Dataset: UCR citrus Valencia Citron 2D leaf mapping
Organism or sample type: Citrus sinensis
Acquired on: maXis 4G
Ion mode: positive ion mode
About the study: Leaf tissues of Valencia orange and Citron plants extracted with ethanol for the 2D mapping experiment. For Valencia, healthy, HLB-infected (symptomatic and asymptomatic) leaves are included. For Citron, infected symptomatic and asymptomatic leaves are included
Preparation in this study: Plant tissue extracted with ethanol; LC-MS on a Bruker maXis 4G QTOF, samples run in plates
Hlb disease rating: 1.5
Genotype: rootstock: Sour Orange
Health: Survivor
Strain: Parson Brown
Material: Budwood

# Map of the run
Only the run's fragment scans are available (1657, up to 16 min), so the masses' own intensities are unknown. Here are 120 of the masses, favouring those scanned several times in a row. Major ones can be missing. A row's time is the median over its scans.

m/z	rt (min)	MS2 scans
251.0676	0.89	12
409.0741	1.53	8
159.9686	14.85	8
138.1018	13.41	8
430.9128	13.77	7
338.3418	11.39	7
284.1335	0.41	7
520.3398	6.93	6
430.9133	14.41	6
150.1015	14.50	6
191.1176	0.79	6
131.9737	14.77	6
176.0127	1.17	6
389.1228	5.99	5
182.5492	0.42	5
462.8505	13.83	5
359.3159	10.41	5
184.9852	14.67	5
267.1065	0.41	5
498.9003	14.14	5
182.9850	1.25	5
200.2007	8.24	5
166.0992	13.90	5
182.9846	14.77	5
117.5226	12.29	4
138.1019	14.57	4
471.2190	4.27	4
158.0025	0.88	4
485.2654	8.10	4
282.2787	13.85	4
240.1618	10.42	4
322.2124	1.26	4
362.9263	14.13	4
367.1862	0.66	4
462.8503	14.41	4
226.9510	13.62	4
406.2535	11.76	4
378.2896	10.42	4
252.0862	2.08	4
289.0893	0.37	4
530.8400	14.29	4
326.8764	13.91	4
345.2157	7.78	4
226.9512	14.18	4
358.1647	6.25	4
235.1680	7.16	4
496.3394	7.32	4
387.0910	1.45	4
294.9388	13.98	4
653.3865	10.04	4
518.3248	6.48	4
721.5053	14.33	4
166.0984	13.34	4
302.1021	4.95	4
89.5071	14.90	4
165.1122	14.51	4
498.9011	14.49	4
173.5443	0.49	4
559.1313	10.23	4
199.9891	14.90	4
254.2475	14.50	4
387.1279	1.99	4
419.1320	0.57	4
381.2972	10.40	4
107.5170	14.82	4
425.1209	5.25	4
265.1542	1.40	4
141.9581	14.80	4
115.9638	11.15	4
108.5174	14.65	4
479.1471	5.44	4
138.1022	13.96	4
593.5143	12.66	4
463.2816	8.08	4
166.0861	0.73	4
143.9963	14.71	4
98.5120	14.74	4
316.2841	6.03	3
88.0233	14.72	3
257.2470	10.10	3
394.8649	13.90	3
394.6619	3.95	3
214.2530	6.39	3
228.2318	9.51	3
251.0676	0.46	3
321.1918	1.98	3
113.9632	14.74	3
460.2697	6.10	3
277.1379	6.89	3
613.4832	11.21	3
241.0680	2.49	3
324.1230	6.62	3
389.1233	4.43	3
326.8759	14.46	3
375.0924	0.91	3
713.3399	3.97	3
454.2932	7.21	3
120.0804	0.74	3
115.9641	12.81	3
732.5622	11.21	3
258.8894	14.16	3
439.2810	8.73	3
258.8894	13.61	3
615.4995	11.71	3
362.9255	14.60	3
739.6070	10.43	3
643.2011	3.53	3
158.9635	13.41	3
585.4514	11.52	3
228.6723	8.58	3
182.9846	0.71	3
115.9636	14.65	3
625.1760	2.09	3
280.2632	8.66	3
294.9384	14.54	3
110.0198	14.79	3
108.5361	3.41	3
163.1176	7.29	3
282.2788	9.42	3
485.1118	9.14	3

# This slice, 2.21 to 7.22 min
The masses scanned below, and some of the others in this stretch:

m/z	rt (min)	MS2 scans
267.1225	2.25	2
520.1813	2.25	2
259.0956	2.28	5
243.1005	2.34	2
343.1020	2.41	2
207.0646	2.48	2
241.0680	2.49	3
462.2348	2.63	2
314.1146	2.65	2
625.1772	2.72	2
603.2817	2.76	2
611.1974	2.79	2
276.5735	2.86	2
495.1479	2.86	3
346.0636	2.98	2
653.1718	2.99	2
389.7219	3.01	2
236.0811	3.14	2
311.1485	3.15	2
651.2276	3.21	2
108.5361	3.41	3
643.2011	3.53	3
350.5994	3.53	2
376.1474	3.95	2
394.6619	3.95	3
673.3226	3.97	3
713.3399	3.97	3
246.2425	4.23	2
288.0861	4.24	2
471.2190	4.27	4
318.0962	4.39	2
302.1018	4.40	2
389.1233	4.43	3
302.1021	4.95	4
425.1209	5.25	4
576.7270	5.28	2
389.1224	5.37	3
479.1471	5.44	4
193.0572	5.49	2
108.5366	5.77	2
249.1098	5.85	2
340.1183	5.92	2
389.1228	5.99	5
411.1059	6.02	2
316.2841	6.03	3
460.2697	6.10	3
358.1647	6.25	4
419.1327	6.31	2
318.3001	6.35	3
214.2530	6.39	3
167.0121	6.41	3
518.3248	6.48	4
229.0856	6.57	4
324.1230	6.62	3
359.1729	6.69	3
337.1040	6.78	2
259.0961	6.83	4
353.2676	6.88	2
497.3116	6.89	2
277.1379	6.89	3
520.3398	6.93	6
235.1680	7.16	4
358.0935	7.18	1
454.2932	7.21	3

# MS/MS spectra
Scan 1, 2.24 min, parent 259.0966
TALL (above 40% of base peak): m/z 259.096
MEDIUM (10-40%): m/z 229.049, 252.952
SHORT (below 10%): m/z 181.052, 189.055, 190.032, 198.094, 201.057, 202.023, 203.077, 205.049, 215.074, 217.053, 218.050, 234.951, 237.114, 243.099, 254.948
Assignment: Composition C15H15O4+; not identified further.

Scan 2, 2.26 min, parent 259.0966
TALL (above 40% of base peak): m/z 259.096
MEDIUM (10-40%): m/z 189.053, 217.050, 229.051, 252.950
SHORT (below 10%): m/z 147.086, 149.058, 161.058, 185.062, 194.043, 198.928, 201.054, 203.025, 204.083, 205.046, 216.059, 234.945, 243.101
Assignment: Tentative composition C15H15O4+.

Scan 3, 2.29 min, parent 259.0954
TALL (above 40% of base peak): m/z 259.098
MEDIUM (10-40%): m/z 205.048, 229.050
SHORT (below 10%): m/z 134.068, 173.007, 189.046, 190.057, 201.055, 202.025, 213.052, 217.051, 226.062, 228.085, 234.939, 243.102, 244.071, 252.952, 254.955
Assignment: Tentative composition C15H15O4+.

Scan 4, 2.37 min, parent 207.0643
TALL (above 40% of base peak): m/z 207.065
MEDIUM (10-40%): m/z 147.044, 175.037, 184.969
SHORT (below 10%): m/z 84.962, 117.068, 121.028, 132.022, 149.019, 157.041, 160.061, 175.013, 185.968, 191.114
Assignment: Tentative composition C11H11O4+.
Peak assignments:
- 207.065 = C11H11O4+ precursor
- 175.037 = C10H7O3+ (CH4O lost)
- 147.044 = C9H7O2+ (C2H4O2 lost)
- 121.028 = C7H5O2+ (C4H6O2 lost)
- 117.068 = C9H9+ (C2H2O4 lost)

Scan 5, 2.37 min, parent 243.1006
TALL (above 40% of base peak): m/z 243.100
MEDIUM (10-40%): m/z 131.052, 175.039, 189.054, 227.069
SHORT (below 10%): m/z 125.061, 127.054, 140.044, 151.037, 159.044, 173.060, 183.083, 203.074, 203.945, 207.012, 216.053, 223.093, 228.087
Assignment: Composition C15H15O3+; not identified further. A better scan would help confirm this.

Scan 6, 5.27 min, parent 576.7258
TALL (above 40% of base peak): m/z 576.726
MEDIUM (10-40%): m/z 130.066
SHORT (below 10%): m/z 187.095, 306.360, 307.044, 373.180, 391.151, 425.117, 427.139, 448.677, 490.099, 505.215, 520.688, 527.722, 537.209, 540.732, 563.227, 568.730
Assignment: Low-mass fragments fit 130.066 C9H8N+. Often a marker: 130.066 (indole methylene); isomers are possible.

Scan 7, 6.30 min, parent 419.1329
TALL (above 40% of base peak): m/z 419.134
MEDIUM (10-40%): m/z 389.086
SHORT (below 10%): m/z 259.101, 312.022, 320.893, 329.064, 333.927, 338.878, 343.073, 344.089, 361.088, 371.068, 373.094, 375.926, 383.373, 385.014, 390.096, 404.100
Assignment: C21H23O9+; most likely C21H22O9 as [M+H]+. No structure assigned.

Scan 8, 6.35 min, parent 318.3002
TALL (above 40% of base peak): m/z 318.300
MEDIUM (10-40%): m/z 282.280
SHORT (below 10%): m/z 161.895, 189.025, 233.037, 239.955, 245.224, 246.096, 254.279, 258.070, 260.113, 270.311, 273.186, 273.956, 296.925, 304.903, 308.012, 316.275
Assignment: Tentative composition C18H40NO3+.

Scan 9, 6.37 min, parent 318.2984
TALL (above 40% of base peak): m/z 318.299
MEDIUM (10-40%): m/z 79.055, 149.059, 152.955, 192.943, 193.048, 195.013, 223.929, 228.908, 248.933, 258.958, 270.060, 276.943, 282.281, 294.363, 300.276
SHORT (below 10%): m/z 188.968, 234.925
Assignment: Tentative composition C18H40NO3+. A better scan would help confirm this. Some main peaks are unassigned, so the spectrum may be mixed.

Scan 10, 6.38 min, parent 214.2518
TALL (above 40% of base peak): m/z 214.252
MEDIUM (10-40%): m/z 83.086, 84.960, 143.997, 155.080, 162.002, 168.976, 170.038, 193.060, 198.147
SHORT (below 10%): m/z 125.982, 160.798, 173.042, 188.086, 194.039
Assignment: Tentative composition C14H32N+. A better scan would help confirm this. Some main peaks are unassigned, so the spectrum may be mixed.

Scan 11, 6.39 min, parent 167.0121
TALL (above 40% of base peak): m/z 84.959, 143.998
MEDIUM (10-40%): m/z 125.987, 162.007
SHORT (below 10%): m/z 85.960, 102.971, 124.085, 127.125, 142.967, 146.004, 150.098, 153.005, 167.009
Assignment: Reads as inorganic or metal-containing ion.

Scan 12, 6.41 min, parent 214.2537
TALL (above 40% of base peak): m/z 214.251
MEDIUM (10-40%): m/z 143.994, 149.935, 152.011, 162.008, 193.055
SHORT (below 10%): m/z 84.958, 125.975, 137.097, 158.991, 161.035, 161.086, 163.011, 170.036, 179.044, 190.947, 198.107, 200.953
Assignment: Tentative composition C14H32N+. A better scan would help confirm this.

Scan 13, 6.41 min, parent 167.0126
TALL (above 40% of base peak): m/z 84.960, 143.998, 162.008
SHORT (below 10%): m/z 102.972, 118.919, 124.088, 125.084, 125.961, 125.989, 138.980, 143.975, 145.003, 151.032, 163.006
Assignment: Reads as inorganic or metal-containing ion.

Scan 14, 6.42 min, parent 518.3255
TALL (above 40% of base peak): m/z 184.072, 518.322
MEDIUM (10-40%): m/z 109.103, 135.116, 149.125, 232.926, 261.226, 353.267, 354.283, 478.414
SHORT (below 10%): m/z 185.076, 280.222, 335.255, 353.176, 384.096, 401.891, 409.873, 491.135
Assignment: Tentative composition C26H49NO7P+.
Peak assignments:
- 518.322 = C26H49NO7P+ precursor
- 353.267 = C21H37O4+ (C5H12NO3P lost)
- 335.255 = C21H35O3+ (C5H14NO4P lost)
- 184.072 = C5H15NO4P+
- 135.116 = C10H15+

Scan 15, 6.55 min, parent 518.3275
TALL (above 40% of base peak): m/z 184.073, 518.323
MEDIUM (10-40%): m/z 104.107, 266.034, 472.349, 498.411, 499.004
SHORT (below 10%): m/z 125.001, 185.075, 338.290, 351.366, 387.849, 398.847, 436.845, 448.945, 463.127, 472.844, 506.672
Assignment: Composition C26H49NO7P+; not identified further. A better scan would help confirm this.

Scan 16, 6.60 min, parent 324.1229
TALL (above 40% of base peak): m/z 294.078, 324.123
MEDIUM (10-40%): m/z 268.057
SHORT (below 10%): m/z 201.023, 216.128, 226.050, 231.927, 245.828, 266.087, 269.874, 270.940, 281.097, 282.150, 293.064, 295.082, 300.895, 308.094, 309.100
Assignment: Tentative composition C19H18NO4+.
Peak assignments:
- 324.123 = C19H18NO4+ precursor
- 308.094 = C18H14NO4+ (CH4 lost)
- 294.078 = C17H12NO4+ (C2H6 lost)
- 226.050 = C13H8NO3+ (C6H10O lost)

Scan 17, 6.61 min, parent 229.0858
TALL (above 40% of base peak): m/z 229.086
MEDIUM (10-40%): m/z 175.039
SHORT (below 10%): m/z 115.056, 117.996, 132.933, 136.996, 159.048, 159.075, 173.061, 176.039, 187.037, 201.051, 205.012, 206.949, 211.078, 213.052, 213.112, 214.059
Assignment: Composition C14H13O3+; not identified further.

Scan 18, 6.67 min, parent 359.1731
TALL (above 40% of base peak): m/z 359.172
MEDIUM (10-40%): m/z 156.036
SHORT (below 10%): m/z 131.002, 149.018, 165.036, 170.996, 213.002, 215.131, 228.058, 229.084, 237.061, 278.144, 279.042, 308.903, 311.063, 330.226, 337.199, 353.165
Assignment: No confident match or formula.

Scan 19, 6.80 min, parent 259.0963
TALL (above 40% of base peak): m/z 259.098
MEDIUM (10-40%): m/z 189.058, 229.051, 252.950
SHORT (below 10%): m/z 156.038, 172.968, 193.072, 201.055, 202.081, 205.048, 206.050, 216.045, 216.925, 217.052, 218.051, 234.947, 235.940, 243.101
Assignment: Tentative composition C15H15O4+.

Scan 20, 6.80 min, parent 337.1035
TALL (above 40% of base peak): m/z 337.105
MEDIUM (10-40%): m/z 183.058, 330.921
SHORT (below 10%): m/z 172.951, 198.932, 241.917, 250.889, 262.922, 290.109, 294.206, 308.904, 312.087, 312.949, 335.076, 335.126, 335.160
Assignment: Tentative composition C20H17O5+. A better scan would help confirm this.

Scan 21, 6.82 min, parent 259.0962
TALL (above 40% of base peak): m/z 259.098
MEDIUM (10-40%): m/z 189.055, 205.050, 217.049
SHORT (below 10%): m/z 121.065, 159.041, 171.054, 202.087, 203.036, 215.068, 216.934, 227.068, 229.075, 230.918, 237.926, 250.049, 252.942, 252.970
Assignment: Composition C15H15O4+; not identified further.

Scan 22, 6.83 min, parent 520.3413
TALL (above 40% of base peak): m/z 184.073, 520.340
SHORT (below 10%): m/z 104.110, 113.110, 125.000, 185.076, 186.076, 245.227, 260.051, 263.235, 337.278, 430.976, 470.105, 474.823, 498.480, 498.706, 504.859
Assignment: C26H51NO7P+; most likely C26H50NO7P as [M+H]+. No structure assigned.
Peak assignments:
- 520.340 = C26H51NO7P+ precursor
- 184.073 = C5H15NO4P+

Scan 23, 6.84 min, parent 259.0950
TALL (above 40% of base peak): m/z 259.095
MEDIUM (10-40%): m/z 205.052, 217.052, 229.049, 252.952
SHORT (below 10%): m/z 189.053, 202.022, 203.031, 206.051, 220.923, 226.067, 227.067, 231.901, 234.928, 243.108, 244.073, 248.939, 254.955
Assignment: Tentative composition C15H15O4+.

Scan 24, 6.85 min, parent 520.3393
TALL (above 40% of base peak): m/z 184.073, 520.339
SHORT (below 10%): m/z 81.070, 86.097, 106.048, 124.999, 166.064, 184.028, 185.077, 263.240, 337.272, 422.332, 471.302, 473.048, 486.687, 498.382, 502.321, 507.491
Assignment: Probably LPC 18:2, C26H50NO7P, as [M+H]+.
Peak assignments:
- 520.339 = C26H51NO7P+ precursor
- 337.272 = C21H37O3+ (C5H14NO4P lost)
- 184.073 = C5H15NO4P+

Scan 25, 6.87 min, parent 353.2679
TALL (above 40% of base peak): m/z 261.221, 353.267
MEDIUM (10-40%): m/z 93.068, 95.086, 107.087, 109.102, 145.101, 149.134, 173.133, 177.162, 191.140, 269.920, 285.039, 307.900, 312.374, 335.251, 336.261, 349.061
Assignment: Tentative composition C21H37O4+.
Peak assignments:
- 353.267 = C21H37O4+ precursor
- 261.221 = C18H29O+ (C3H8O3 lost)
- 173.133 = C13H17+
- 145.101 = C11H13+
- 109.102 = C8H13+
- 107.087 = C8H11+
- 95.086 = C7H11+

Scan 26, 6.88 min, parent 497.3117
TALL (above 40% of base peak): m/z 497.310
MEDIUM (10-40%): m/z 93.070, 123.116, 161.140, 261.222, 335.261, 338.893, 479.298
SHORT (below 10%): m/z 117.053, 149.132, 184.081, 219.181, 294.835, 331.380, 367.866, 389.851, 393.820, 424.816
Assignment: Composition C27H45O8+; not identified further. A better scan would help confirm this.

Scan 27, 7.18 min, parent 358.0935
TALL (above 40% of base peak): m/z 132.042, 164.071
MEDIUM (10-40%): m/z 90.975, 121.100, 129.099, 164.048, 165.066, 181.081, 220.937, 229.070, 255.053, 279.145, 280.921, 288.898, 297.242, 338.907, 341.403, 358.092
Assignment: [M+H]+ of C18H16ClN3O3, probably COC(=O)Nc1ccccc1COc1ccn(-c2ccc(Cl)cc2)n1.

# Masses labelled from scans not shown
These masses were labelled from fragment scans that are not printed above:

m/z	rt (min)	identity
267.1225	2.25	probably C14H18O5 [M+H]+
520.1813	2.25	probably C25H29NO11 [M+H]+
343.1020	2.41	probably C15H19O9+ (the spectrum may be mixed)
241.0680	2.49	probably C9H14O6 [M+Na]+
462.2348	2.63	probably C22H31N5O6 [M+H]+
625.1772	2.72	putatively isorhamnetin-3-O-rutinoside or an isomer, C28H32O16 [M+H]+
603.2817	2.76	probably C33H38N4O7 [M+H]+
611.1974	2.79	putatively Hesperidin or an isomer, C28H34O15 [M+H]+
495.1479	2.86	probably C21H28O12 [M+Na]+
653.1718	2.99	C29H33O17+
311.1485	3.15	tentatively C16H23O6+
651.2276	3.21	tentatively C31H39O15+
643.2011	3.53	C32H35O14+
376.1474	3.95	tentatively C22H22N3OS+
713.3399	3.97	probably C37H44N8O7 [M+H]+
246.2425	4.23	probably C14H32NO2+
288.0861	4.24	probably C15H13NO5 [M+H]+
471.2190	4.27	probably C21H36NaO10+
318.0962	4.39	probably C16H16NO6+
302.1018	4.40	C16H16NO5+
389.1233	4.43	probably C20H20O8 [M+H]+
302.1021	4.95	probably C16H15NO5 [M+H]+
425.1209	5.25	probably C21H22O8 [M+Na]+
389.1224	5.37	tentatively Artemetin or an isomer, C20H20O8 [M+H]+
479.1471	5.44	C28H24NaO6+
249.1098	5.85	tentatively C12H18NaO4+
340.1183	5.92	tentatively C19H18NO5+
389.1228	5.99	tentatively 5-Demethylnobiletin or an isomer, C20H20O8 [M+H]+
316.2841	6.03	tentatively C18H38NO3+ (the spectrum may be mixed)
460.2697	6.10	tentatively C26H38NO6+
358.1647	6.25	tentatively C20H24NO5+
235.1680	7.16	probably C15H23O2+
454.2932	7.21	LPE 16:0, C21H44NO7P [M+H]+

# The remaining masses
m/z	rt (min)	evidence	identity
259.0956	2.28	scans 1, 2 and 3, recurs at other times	probably C15H15O4+ (perhaps background, or a peak's tail)
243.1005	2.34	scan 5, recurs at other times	probably C15H15O3+ (perhaps background, or a peak's tail)
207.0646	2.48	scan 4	tentatively C11H11O4+
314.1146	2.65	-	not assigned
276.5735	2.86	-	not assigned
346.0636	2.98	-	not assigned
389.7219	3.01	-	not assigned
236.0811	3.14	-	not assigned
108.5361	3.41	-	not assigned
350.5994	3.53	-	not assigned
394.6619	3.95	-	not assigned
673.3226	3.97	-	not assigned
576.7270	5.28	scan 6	not assigned
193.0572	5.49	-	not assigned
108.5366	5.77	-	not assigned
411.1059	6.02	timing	probably [M+Na]+ of the molecule that gives 389.1228 (tentatively 5-Demethylnobiletin or an isomer)
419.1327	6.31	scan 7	probably C21H22O9 [M+H]+
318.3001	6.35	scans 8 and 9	tentatively C18H40NO3+
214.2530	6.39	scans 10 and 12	tentatively C14H32N+ (the spectrum may be mixed)
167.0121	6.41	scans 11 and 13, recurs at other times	probably an inorganic or metal-containing ion (perhaps background, or a peak's tail)
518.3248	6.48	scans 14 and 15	tentatively C26H49NO7P+
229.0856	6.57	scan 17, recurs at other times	probably C14H13O3+ (perhaps background, or a peak's tail)
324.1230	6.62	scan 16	tentatively C19H18NO4+
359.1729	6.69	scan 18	not assigned
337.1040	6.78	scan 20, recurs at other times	tentatively C20H17O5+ (perhaps background, or a peak's tail)
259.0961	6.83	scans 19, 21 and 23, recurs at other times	tentatively C15H15O4+ (perhaps background, or a peak's tail)
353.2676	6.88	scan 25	tentatively C21H37O4+
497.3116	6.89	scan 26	probably C27H45O8+
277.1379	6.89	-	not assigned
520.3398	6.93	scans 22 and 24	likely LPC 18:2, C26H50NO7P [M+H]+
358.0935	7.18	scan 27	likely COC(=O)Nc1ccccc1COc1ccn(-c2ccc(Cl)cc2)n1, C18H16ClN3O3 [M+H]+

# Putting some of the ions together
- At 5.99 min, 2 masses probably come from one molecule, tentatively 5-Demethylnobiletin or an isomer (C20H20O8): 389.1228 [M+H]+ and 411.1059 [M+Na]+.